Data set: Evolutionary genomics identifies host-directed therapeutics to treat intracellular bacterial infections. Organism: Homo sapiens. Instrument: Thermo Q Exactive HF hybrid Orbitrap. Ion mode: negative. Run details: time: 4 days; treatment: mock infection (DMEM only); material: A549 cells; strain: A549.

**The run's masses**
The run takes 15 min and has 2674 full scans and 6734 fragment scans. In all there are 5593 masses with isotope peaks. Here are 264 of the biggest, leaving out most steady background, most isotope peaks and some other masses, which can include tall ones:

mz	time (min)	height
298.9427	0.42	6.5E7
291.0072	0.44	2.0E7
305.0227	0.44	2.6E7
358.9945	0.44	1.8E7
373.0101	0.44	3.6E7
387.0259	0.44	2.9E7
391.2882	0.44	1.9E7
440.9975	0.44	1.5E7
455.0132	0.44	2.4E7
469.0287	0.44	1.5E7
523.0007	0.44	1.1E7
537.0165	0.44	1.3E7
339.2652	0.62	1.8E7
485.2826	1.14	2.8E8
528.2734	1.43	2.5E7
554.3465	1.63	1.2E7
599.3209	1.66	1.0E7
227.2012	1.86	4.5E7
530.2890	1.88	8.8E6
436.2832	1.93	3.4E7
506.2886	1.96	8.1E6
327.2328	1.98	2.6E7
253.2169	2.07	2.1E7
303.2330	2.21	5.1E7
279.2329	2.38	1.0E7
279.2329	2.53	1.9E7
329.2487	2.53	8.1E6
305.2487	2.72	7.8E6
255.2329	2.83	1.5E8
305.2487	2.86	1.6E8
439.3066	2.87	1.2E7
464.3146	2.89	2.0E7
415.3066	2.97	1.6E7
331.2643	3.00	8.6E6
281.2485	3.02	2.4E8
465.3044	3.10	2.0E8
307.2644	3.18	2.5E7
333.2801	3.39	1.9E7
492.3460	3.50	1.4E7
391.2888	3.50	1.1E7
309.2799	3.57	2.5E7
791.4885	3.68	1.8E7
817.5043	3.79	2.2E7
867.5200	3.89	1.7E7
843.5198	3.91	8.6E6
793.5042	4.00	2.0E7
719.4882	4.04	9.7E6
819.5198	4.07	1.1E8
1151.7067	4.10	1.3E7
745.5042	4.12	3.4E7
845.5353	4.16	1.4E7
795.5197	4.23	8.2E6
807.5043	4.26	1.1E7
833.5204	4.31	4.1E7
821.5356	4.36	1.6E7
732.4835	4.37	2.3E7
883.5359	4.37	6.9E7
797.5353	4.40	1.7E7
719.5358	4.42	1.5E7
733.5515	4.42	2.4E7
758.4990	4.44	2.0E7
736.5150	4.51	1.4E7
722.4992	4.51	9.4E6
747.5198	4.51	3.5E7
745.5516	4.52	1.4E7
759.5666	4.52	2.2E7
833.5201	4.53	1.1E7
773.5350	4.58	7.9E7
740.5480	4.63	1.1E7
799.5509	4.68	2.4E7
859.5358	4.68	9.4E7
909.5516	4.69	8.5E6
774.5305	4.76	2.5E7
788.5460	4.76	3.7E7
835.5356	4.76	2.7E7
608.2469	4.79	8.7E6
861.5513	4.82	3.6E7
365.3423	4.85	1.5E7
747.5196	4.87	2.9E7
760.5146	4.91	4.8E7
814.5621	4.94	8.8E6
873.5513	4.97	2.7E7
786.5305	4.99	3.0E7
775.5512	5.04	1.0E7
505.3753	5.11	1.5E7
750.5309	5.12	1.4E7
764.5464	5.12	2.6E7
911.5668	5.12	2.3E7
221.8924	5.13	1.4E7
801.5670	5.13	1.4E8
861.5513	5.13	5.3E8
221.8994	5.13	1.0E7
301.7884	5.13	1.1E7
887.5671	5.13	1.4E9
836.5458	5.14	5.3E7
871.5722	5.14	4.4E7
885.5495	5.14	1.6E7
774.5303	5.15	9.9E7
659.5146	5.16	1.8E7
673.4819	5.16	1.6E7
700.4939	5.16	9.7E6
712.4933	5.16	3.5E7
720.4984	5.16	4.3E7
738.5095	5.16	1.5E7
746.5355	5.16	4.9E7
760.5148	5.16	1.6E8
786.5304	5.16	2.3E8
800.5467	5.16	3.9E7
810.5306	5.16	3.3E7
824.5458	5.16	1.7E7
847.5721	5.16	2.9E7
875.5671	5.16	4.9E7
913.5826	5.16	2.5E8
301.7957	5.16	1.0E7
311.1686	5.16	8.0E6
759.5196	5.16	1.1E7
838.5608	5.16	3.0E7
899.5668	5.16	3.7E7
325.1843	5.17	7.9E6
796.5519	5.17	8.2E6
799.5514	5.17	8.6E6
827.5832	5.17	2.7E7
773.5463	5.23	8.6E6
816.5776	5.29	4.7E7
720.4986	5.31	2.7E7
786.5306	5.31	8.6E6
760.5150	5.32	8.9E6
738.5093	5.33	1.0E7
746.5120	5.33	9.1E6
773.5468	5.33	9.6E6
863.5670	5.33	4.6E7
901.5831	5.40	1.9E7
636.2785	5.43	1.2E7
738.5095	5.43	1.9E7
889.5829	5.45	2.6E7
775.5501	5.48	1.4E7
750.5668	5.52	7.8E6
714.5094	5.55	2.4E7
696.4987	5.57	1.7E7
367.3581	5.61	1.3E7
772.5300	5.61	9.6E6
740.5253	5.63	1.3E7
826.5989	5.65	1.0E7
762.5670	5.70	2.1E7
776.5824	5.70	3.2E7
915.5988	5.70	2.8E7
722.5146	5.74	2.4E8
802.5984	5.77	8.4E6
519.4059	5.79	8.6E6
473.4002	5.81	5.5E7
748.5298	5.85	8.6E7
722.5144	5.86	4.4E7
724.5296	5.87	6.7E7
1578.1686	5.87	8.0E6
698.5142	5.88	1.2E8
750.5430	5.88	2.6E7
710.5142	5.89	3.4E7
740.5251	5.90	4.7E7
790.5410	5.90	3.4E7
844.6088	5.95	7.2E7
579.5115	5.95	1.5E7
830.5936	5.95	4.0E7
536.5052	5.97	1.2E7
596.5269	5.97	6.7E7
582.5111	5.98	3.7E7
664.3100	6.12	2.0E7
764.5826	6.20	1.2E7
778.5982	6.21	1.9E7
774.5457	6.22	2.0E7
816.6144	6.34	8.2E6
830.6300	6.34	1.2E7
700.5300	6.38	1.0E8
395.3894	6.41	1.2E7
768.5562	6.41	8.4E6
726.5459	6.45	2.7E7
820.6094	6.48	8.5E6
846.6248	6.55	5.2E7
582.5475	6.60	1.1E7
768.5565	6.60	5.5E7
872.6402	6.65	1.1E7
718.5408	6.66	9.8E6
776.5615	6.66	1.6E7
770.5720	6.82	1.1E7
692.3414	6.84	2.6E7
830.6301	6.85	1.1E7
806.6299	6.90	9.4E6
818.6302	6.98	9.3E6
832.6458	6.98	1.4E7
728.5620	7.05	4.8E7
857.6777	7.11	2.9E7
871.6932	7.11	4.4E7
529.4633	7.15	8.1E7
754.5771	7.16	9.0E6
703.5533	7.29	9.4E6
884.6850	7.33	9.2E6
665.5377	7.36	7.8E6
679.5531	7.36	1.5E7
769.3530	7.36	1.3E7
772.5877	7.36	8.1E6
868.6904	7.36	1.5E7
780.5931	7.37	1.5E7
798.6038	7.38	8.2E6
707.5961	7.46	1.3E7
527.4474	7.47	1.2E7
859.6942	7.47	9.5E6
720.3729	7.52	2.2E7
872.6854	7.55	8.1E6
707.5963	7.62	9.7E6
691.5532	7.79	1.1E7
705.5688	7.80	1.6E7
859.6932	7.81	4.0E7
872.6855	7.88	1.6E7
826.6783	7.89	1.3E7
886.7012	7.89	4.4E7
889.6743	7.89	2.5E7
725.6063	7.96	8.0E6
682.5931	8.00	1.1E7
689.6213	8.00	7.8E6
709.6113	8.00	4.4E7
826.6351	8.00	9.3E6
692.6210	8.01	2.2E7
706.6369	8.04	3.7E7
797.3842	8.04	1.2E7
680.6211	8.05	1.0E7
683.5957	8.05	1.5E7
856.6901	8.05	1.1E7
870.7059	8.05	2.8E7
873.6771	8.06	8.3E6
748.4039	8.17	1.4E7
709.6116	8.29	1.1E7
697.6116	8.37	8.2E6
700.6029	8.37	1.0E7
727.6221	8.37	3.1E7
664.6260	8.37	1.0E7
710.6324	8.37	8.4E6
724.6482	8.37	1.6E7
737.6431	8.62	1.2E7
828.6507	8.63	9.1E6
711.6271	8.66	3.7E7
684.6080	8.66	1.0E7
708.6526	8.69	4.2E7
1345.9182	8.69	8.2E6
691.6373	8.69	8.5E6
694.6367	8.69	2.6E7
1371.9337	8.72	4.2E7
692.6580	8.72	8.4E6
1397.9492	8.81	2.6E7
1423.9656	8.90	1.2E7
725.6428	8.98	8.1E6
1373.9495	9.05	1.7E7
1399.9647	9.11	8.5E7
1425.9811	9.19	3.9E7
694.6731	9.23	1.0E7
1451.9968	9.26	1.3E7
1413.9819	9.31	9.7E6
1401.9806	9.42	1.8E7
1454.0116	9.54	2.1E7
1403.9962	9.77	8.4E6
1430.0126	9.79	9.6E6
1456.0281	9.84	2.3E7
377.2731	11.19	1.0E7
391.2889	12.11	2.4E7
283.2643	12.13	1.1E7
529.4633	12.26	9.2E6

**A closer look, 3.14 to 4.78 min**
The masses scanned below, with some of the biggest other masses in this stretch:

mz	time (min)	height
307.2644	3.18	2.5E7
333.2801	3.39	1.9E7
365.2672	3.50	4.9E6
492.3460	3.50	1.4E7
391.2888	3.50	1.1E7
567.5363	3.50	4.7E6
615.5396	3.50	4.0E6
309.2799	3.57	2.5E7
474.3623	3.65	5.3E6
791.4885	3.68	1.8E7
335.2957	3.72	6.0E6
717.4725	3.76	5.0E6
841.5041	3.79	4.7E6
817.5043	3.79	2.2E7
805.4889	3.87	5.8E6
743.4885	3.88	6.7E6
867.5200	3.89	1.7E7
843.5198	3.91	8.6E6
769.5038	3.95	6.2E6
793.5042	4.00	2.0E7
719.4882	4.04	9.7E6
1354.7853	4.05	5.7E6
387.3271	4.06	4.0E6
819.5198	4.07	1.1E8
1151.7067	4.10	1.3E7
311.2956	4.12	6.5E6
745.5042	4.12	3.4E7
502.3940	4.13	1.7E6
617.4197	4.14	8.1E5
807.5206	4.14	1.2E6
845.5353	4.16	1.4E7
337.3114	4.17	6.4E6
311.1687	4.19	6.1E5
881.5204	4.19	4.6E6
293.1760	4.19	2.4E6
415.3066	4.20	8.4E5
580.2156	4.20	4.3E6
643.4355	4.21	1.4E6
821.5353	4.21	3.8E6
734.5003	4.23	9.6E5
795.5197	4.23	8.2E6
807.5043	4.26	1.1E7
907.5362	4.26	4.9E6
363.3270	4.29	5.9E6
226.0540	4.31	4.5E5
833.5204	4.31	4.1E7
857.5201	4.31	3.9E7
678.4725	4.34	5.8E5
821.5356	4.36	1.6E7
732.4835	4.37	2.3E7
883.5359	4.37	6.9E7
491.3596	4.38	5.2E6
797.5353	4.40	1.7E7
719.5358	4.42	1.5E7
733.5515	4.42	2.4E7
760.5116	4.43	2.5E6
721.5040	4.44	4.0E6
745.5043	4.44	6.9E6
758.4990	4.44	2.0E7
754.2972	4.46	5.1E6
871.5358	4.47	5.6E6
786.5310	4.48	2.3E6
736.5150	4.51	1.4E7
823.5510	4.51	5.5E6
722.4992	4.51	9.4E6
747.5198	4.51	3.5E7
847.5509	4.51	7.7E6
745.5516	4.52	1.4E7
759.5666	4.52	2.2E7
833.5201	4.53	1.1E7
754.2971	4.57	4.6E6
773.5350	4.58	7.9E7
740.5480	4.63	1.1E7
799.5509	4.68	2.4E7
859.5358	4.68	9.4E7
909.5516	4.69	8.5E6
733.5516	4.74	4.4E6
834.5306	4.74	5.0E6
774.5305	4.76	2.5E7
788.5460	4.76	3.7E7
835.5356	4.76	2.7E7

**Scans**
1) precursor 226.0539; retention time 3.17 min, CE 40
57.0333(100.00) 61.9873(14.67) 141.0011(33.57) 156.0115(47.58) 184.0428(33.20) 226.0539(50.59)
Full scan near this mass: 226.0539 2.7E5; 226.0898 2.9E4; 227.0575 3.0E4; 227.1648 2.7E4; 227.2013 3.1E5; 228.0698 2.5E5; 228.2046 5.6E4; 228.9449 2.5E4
Ion formula C10H12NO3S-; adduct and structure open.
Peaks: m/z 226.0539 C10H12NO3S- precursor; m/z 184.0428 C8H10NO2S- loss of C2H2O; m/z 156.0115 C6H6NO2S- loss of C4H6O; m/z 141.0011 C6H5O2S- loss of C4H7NO

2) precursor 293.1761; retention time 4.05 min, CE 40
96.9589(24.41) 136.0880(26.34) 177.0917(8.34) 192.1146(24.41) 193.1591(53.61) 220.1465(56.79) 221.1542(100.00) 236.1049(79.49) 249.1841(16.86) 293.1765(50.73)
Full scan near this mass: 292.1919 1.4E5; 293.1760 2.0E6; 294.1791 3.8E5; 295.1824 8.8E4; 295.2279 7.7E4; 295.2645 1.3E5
Precursor ion composition C17H25O4-; no structure assigned.
Peaks: m/z 293.1765 C17H25O4- precursor; m/z 236.1049 C13H16O4-•; m/z 221.1542 C14H21O2- loss of C3H4O2; m/z 220.1465 C14H20O2-•; m/z 193.1591 C13H21O-; m/z 192.1146 C12H16O2-•; m/z 177.0917 C11H13O2-

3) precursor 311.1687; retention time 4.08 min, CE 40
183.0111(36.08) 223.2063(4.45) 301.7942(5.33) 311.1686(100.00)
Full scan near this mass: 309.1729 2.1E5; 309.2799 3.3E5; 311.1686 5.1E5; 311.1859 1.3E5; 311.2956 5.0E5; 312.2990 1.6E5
Ion C17H27O3S-, likely [M-H]- of C17H28O3S; structure open. A better scan would help confirm this. The spectrum may be mixed.
Peaks: m/z 311.1686 C17H27O3S- precursor; m/z 223.2063 C15H27O- loss of C2O2S; m/z 183.0111 C8H7O3S-
Chance of each structure for C17H28O3S [M-H]-: 4-undecan-3-ylbenzenesulfonic acid, CCCCCCCCC(CC)c1ccc(S(=O)(=O)O)cc1 (0.12); 4-undecan-6-ylbenzenesulfonic acid, CCCCCC(CCCCC)c1ccc(S(=O)(=O)O)cc1 (0.10); C11-LAS, CCCCCCC(CCCC)c1ccc(S(=O)(=O)O)cc1 (0.06); 4-undecan-2-ylbenzenesulfonic acid, CCCCCCCCCC(C)c1ccc(S(=O)(=O)O)cc1 (0.06); other (0.66)

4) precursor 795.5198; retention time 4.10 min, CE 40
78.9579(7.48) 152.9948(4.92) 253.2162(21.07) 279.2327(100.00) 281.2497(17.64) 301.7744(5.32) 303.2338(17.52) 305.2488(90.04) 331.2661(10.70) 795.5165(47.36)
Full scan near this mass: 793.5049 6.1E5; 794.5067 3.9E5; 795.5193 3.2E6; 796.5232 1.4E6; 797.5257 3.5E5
Lipid: PG 18:2_20:3 (C44H77O10P, [M-H]-). Double-bond positions are not determined.
Peaks: m/z 795.5165 C44H76O10P- precursor; m/z 305.2488 C20H33O2-; m/z 279.2327 C18H31O2-; m/z 253.2162 C16H29O2-; m/z 152.9948 C3H6O5P-

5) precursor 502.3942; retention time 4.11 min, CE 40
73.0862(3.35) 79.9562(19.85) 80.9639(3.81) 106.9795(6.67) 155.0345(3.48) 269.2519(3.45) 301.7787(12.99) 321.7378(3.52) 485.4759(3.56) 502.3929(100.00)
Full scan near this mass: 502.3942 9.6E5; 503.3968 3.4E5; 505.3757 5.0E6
Tentative composition C28H56NO4S-.

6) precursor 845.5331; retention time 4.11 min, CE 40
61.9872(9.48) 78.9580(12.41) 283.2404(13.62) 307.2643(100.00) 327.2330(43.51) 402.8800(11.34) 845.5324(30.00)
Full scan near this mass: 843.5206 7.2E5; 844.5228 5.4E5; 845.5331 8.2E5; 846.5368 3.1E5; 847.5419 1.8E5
Ion C48H78O10P-, likely [M-H]- of C48H79O10P; structure open.
Peaks: m/z 845.5324 C48H78O10P- precursor; m/z 327.2330 C22H31O2-; m/z 307.2643 C20H35O2-; m/z 78.9580 O3P-

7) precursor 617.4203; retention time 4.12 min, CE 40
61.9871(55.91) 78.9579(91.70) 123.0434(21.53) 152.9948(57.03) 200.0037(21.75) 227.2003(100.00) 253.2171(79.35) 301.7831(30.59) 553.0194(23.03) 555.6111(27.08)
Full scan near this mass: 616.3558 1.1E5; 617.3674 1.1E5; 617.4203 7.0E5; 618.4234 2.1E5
PA 14:0_16:1, C33H63O8P, [M-H]-; phosphatidic acid by its class-specific fragments. Chain lengths come from the fragments; sn-positions and double-bond positions are open.
Peaks: m/z 253.2171 C16H29O2-; m/z 152.9948 C3H6O5P-

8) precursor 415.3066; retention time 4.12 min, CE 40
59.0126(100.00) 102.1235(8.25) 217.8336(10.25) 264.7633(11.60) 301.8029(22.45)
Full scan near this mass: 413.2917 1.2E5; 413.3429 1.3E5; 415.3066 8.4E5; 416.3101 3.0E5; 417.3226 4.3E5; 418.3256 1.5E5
Tentative composition C23H43O6-. A better scan would help confirm this.

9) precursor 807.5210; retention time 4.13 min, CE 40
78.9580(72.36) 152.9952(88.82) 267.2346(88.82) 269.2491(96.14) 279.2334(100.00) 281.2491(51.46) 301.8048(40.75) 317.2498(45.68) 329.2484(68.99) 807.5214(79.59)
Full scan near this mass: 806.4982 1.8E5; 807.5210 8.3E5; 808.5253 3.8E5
Fragments are those of a phosphatidylglycerol (or its isomer BMP). Mass fits PG 18:2_21:4, C45H77O10P, as [M-H]-.
Peaks: m/z 807.5214 C45H76O10P- precursor; m/z 329.2484 C22H33O2-; m/z 281.2491 C18H33O2-; m/z 279.2334 C18H31O2-; m/z 269.2491 C17H33O2-; m/z 152.9952 C3H6O5P-; m/z 78.9580 O3P-

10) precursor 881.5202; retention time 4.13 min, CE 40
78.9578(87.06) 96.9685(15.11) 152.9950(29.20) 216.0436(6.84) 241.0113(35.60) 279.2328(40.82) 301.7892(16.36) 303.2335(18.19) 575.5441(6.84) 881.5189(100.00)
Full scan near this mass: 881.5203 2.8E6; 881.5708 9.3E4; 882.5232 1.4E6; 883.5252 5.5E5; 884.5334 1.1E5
The fragments point to phosphatidylinositol: PI 18:2_20:4, C47H79O13P, [M-H]-. Double-bond positions are not determined.
Peaks: m/z 881.5189 C47H78O13P- precursor; m/z 303.2335 C20H31O2-; m/z 279.2328 C18H31O2-; m/z 241.0113 C6H10O8P-; m/z 152.9950 C3H6O5P-

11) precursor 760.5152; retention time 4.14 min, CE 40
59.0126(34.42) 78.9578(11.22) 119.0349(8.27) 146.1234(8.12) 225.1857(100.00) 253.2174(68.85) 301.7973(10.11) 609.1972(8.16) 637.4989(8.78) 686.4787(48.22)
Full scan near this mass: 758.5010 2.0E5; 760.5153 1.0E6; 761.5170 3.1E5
[M+CH3COO]- of PC 14:1_16:1, C38H72NO8P (rule-based lipid annotation). Double-bond positions are not determined.
Peaks: m/z 253.2174 C16H29O2-; m/z 225.1857 C14H25O2-; m/z 119.0349 C4H7O4-

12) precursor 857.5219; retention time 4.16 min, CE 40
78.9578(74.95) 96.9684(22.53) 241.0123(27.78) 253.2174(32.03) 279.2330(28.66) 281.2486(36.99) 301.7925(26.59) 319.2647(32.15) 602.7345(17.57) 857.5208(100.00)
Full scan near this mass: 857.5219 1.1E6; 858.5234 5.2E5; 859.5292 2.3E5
Fragments are those of a phosphatidylinositol. Mass fits PI 36:4, C45H79O13P, as [M-H]-.
Peaks: m/z 857.5208 C45H78O13P- precursor; m/z 319.2647 C21H35O2-; m/z 281.2486 C18H33O2-; m/z 279.2330 C18H31O2-; m/z 253.2174 C16H29O2-; m/z 241.0123 C6H10O8P-

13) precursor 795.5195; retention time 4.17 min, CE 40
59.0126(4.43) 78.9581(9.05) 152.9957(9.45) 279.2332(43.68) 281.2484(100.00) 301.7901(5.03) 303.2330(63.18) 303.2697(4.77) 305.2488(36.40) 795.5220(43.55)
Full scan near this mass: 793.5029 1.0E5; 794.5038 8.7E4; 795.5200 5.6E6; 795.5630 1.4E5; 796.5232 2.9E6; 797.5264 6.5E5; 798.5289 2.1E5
phosphatidylglycerol (or its isomer BMP); PG 38:5; C44H77O10P; [M-H]-.
Peaks: m/z 795.5220 C44H76O10P- precursor; m/z 305.2488 C20H33O2-; m/z 303.2697 C21H35O-; m/z 303.2330 C20H31O2-; m/z 281.2484 C18H33O2-; m/z 279.2332 C18H31O2-; m/z 152.9957 C3H6O5P-; m/z 78.9581 O3P-

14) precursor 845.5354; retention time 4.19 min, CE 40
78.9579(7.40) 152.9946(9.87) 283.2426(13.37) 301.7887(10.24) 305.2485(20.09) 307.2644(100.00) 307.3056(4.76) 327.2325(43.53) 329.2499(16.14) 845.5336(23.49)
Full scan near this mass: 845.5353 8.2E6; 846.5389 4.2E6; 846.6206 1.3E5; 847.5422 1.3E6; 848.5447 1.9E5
phosphatidylglycerol (or its isomer BMP); PG 42:8; C48H79O10P; [M-H]-.
Peaks: m/z 845.5336 C48H78O10P- precursor; m/z 327.2325 C22H31O2-; m/z 307.2644 C20H35O2-; m/z 305.2485 C20H33O2-; m/z 283.2426 C21H31-

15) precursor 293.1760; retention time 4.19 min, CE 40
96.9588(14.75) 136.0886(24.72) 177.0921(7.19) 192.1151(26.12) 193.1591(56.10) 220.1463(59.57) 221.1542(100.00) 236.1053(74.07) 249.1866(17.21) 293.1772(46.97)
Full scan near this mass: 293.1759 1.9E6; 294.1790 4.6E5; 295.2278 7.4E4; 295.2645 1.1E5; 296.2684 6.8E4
The ion is best explained as C17H25O4-.
Peaks: m/z 293.1772 C17H25O4- precursor; m/z 249.1866 C16H25O2- loss of CO2; m/z 236.1053 C13H16O4-•; m/z 221.1542 C14H21O2- loss of C3H4O2; m/z 220.1463 C14H20O2-•; m/z 193.1591 C13H21O-; m/z 192.1151 C12H16O2-•; m/z 177.0921 C11H13O2-; m/z 136.0886 C9H12O-•

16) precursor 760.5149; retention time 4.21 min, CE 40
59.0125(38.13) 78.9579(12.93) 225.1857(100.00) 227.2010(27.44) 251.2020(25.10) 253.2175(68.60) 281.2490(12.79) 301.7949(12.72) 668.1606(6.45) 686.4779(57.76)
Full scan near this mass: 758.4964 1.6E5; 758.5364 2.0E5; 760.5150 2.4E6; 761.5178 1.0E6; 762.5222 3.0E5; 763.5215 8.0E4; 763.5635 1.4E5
phosphatidylcholine; PC 30:2; C38H72NO8P; [M+CH3COO]-. Only the total of carbons and double bonds is known.
Peaks: m/z 686.4779 C37H69NO8P- loss of C3H6O2; m/z 281.2490 C18H33O2-; m/z 253.2175 C16H29O2-; m/z 251.2020 C16H27O2-; m/z 227.2010 C14H27O2-; m/z 225.1857 C14H25O2-

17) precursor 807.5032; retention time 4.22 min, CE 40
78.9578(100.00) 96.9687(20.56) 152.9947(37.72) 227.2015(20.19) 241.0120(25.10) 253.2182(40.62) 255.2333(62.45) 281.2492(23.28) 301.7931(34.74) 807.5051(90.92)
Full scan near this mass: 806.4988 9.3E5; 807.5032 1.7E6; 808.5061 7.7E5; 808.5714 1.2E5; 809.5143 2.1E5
PI 32:1, C41H77O13P, [M-H]-; phosphatidylinositol by its class-specific fragments. Sum composition; the individual chains are not resolved.
Peaks: m/z 807.5051 C41H76O13P- precursor; m/z 281.2492 C18H33O2-; m/z 255.2333 C16H31O2-; m/z 241.0120 C6H10O8P-; m/z 227.2015 C14H27O2-; m/z 152.9947 C3H6O5P-; m/z 96.9687 H2O4P-

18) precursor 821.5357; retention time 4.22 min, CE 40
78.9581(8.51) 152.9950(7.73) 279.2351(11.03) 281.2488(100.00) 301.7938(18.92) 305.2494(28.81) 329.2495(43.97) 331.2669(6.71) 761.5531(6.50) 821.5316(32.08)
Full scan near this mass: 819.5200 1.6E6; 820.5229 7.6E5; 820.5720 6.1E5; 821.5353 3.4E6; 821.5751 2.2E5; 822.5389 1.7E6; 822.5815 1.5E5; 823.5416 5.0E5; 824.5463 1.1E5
[M-H]- of PG 40:6, C46H79O10P (rule-based lipid annotation).
Peaks: m/z 821.5316 C46H78O10P- precursor; m/z 281.2488 C18H33O2-; m/z 152.9950 C3H6O5P-; m/z 78.9581 O3P-

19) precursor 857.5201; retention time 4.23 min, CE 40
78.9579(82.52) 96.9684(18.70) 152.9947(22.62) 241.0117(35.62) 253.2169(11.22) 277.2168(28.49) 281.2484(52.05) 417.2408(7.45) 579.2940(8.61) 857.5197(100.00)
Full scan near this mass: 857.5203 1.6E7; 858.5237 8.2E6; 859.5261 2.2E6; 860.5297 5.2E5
[M-H]- of PI 18:1_18:3, C45H79O13P (rule-based lipid annotation). Chain lengths come from the fragments; sn-positions and double-bond positions are open.
Peaks: m/z 857.5197 C45H78O13P- precursor; m/z 579.2940 C27H48O11P-; m/z 417.2408 C21H38O6P-; m/z 281.2484 C18H33O2-; m/z 277.2168 C18H29O2-; m/z 253.2169 C16H29O2-; m/z 241.0117 C6H10O8P-

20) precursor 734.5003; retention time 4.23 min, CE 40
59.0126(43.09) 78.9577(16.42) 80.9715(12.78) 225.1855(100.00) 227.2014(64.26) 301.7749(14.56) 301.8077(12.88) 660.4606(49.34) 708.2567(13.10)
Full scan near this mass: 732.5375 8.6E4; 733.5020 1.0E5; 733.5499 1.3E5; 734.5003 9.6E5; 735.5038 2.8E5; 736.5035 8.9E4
The fragments point to phosphatidylcholine: PC 14:0_14:1, C36H70NO8P, [M+CH3COO]-. Chain lengths come from the fragments; sn-positions and double-bond positions are open.
Peaks: m/z 660.4606 C35H67NO8P- loss of C3H6O2; m/z 227.2014 C14H27O2-; m/z 225.1855 C14H25O2-

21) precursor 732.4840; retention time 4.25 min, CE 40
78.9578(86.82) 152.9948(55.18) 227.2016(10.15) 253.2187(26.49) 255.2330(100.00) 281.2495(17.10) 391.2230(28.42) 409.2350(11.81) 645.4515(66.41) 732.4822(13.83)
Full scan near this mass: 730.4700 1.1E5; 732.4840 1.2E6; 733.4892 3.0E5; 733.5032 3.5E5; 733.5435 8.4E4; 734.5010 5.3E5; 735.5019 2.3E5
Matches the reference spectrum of PS 32:1: C38H72NO10P, ion [M-H]-.
Peaks: m/z 732.4822 C38H71NO10P- precursor; m/z 409.2350 C19H38O7P-; m/z 255.2330 C16H31O2-; m/z 227.2016 C14H27O2-; m/z 152.9948 C3H6O5P-

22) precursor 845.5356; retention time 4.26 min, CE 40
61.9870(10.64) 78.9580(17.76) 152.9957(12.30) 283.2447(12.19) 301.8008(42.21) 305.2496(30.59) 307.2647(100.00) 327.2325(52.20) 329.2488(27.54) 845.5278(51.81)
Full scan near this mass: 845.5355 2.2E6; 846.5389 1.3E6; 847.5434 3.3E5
PG 42:8, C48H79O10P, [M-H]-; phosphatidylglycerol (or its isomer BMP) by its class-specific fragments. Sum composition; the individual chains are not resolved.
Peaks: m/z 845.5278 C48H78O10P- precursor; m/z 329.2488 C22H33O2-; m/z 327.2325 C22H31O2-; m/z 307.2647 C20H35O2-; m/z 152.9957 C3H6O5P-; m/z 78.9580 O3P-

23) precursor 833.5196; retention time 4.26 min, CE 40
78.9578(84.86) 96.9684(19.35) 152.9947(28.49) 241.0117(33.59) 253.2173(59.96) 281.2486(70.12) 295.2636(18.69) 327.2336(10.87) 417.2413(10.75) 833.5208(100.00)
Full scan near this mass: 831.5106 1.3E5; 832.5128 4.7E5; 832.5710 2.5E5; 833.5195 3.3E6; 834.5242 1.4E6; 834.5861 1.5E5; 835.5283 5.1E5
PI 16:1_18:1, C43H79O13P, [M-H]-; phosphatidylinositol by its class-specific fragments.
Peaks: m/z 833.5208 C43H78O13P- precursor; m/z 417.2413 C21H38O6P-; m/z 295.2636 C19H35O2-; m/z 281.2486 C18H33O2-; m/z 253.2173 C16H29O2-; m/z 241.0117 C6H10O8P-; m/z 152.9947 C3H6O5P-

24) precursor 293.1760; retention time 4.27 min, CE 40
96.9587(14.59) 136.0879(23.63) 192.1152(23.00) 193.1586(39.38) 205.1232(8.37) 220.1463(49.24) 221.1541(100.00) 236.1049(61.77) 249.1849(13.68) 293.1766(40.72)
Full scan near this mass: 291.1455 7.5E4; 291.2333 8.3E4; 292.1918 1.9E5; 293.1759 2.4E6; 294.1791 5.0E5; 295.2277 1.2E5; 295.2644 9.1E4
The ion is best explained as C17H25O4-.
Peaks: m/z 293.1766 C17H25O4- precursor; m/z 249.1849 C16H25O2- loss of CO2; m/z 236.1049 C13H16O4-•; m/z 221.1541 C14H21O2- loss of C3H4O2; m/z 220.1463 C14H20O2-•; m/z 205.1232 C13H17O2- loss of C4H8O2; m/z 193.1586 C13H21O-; m/z 192.1152 C12H16O2-•

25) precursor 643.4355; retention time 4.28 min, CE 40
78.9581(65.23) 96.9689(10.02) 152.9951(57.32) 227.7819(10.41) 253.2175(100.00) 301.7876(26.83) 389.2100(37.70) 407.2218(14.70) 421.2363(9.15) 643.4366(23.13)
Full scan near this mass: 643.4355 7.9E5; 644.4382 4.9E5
Fragments are those of a phosphatidic acid. Mass fits PA 16:1_16:1, C35H65O8P, as [M-H]-. Double-bond positions are not determined.
Peaks: m/z 643.4366 C35H64O8P- precursor; m/z 421.2363 C20H38O7P-; m/z 389.2100 C19H34O6P-; m/z 253.2175 C16H29O2-; m/z 152.9951 C3H6O5P-; m/z 96.9689 H2O4P-; m/z 78.9581 O3P-

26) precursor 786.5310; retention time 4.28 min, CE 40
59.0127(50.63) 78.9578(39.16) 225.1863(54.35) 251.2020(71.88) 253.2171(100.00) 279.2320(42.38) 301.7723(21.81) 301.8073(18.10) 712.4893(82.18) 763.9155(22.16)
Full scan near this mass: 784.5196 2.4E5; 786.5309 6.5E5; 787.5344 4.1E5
Lipid: PC 32:3 (C40H74NO8P, [M+CH3COO]-). Only the total of carbons and double bonds is known.
Peaks: m/z 279.2320 C18H31O2-; m/z 253.2171 C16H29O2-; m/z 251.2020 C16H27O2-; m/z 225.1863 C14H25O2-

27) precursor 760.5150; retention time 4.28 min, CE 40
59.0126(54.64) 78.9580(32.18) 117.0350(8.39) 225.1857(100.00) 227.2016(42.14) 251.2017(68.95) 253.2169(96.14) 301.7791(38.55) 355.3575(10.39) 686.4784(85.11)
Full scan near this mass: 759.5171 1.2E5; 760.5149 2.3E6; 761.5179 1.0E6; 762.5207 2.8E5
Level 3: PC 30:2 | C38H72NO8P | [M+CH3COO]-. Only the total of carbons and double bonds is known.
Peaks: m/z 355.3575 C23H47O2-; m/z 253.2169 C16H29O2-; m/z 251.2017 C16H27O2-; m/z 227.2016 C14H27O2-; m/z 225.1857 C14H25O2-; m/z 117.0350 C8H5O-; m/z 78.9580 O3P-

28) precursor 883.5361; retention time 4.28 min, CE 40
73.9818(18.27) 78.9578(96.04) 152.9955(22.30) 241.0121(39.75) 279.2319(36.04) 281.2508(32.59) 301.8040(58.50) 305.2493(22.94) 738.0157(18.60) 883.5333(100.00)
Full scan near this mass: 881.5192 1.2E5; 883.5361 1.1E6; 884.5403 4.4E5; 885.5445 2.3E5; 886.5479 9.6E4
Fragments are those of a phosphatidylinositol. Mass fits PI 18:2_20:3, C47H81O13P, as [M-H]-. Double-bond positions are not determined.
Peaks: m/z 883.5333 C47H80O13P- precursor; m/z 279.2319 C18H31O2-; m/z 241.0121 C6H10O8P-; m/z 152.9955 C3H6O5P-

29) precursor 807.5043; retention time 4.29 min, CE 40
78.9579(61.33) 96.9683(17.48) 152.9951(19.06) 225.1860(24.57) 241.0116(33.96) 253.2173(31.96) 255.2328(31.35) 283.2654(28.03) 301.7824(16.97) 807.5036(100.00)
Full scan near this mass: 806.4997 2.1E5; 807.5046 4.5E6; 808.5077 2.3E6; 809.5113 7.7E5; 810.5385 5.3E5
Lipid: PI 32:1 (C41H77O13P, [M-H]-).
Peaks: m/z 807.5036 C41H76O13P- precursor; m/z 255.2328 C16H31O2-; m/z 253.2173 C16H29O2-; m/z 241.0116 C6H10O8P-; m/z 225.1860 C14H25O2-; m/z 152.9951 C3H6O5P-

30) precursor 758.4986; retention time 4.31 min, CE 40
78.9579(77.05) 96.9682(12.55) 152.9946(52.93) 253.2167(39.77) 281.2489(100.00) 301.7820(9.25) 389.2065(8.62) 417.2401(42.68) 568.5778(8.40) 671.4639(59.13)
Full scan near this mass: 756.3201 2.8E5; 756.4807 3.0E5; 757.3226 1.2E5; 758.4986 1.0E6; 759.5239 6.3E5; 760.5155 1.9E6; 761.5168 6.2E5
The fragments point to phosphatidylserine: PS 16:1_18:1, C40H74NO10P, [M-H]-.
Peaks: m/z 671.4639 C37H68O8P- loss of C3H5NO2; m/z 417.2401 C21H38O6P-; m/z 281.2489 C18H33O2-; m/z 253.2167 C16H29O2-

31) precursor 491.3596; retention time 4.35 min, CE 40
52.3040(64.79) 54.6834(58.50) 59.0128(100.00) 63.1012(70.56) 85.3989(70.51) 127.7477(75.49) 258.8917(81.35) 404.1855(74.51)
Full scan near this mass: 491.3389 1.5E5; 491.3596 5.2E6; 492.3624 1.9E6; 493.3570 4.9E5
Tentative composition C26H51O8-. Much of the strong signal is not assigned to this ion.

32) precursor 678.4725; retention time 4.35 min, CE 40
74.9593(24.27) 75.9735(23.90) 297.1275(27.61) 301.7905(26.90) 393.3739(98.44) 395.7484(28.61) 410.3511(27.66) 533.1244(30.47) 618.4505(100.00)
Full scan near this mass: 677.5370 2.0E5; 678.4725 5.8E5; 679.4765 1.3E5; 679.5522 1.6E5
Tentative composition C35H69NO9P-.
Peaks: m/z 618.4505 C33H65NO7P- loss of C2H4O2; m/z 393.3739 C26H49O2-

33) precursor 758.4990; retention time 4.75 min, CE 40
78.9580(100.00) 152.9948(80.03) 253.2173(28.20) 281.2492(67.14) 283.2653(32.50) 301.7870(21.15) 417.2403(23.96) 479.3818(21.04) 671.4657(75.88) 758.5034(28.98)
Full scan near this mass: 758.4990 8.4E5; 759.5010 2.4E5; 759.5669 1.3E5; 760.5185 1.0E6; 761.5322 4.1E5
Fragments are those of a phosphatidylserine. Mass fits PS 16:1_18:1, C40H74NO10P, as [M-H]-.
Peaks: m/z 758.5034 C40H73NO10P- precursor; m/z 671.4657 C37H68O8P- loss of C3H5NO2; m/z 417.2403 C21H38O6P-; m/z 281.2492 C18H33O2-; m/z 253.2173 C16H29O2-; m/z 152.9948 C3H6O5P-

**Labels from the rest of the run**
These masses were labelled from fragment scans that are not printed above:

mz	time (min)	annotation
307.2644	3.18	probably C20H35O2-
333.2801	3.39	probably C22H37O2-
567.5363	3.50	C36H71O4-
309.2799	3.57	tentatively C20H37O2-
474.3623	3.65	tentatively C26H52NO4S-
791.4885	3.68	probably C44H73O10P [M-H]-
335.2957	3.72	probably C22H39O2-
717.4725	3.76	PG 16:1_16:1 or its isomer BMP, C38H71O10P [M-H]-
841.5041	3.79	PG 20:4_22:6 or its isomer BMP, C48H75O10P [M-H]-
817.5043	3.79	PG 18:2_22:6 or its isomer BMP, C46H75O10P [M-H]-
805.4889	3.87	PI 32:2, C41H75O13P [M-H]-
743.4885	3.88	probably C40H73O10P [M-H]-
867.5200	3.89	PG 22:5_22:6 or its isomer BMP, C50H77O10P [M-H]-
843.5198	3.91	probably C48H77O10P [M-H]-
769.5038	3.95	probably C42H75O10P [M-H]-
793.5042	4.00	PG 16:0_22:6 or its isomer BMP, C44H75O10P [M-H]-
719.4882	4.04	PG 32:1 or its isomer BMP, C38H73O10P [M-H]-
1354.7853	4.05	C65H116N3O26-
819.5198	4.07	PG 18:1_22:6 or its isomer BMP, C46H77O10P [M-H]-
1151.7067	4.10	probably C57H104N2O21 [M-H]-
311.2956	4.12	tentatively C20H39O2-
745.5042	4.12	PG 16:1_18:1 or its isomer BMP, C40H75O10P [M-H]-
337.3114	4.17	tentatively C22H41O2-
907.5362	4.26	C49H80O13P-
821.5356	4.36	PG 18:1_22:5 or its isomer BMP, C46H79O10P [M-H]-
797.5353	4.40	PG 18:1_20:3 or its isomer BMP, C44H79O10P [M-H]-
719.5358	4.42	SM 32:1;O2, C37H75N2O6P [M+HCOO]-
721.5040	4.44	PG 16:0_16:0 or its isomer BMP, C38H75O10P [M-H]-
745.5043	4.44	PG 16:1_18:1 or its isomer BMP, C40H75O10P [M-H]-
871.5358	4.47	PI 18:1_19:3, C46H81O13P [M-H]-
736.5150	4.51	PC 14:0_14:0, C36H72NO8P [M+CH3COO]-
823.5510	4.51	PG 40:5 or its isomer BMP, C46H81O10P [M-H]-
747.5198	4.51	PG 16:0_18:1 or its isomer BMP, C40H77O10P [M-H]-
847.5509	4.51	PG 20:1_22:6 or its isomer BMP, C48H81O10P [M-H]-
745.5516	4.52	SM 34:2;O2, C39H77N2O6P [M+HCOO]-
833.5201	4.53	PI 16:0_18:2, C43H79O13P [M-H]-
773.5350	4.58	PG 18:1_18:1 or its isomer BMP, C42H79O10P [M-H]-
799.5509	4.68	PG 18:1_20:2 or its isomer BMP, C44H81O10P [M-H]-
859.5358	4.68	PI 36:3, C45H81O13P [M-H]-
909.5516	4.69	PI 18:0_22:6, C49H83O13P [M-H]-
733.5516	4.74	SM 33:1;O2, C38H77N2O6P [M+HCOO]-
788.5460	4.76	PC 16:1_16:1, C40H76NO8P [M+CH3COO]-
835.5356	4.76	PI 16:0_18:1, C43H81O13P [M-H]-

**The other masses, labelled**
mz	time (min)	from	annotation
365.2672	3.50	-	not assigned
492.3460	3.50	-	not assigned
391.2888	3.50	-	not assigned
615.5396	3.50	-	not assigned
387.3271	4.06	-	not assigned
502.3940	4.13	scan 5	tentatively C28H56NO4S-
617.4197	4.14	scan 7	PA 14:0_16:1, C33H63O8P [M-H]-
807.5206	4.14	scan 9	PG 18:2_21:4 or its isomer BMP, C45H77O10P [M-H]-
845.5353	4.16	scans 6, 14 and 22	PG 42:8 or its isomer BMP, C48H79O10P [M-H]-
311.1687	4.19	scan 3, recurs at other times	probably C17H28O3S [M-H]- (the spectrum may be mixed) (perhaps background, or a peak's tail)
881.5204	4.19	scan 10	PI 18:2_20:4, C47H79O13P [M-H]-
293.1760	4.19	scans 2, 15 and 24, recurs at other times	C17H25O4- (perhaps background, or a peak's tail)
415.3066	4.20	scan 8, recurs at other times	tentatively C23H43O6- (perhaps background, or a peak's tail)
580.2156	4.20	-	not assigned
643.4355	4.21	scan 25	PA 16:1_16:1, C35H65O8P [M-H]-
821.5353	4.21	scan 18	PG 40:6 or its isomer BMP, C46H79O10P [M-H]-
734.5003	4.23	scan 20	PC 14:0_14:1, C36H70NO8P [M+CH3COO]-
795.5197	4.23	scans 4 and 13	PG 18:2_20:3 or its isomer BMP, C44H77O10P [M-H]-
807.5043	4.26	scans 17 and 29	PI 32:1, C41H77O13P [M-H]-
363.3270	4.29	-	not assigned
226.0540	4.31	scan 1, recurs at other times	C10H12NO3S- (perhaps background, or a peak's tail)
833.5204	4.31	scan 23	PI 16:1_18:1, C43H79O13P [M-H]-
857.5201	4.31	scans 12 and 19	PI 36:4, C45H79O13P [M-H]-
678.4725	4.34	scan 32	tentatively C35H69NO9P-
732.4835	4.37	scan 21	putatively PS 32:1, C38H72NO10P [M-H]-
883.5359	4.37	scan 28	PI 18:2_20:3, C47H81O13P [M-H]-
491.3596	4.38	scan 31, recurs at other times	tentatively C26H51O8- (the spectrum may be mixed) (perhaps background, or a peak's tail)
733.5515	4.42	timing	probably [M+CH3COO]- of the molecule that gives 719.5358 (SM 32:1;O2)
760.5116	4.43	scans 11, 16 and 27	PC 14:1_16:1, C38H72NO8P [M+CH3COO]-
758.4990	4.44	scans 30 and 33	PS 16:1_18:1, C40H74NO10P [M-H]-
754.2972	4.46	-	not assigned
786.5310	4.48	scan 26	PC 32:3, C40H74NO8P [M+CH3COO]-
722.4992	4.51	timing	probably [M+HCOO]- of the molecule that gives 736.5150 (PC 14:0_14:0)
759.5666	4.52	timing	probably [M+CH3COO]- of the molecule that gives 745.5516 (SM 34:2;O2)
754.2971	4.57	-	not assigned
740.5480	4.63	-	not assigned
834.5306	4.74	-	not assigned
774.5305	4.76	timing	probably [M+HCOO]- of the molecule that gives 788.5460 (PC 16:1_16:1)

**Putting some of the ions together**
- At 4.42 min, 2 masses probably come from one molecule, SM 32:1;O2 (C37H75N2O6P): 719.5358 [M+HCOO]- and 733.5515 [M+CH3COO]-.
- At 4.51 min, 2 masses probably come from one molecule, PC 14:0_14:0 (C36H72NO8P): 736.5150 [M+CH3COO]- and 722.4992 [M+HCOO]-.
- At 4.52 min, 2 masses probably come from one molecule, SM 34:2;O2 (C39H77N2O6P): 745.5516 [M+HCOO]- and 759.5666 [M+CH3COO]-.
- At 4.76 min, 2 masses probably come from one molecule, PC 16:1_16:1 (C40H76NO8P): 788.5460 [M+CH3COO]- and 774.5305 [M+HCOO]-.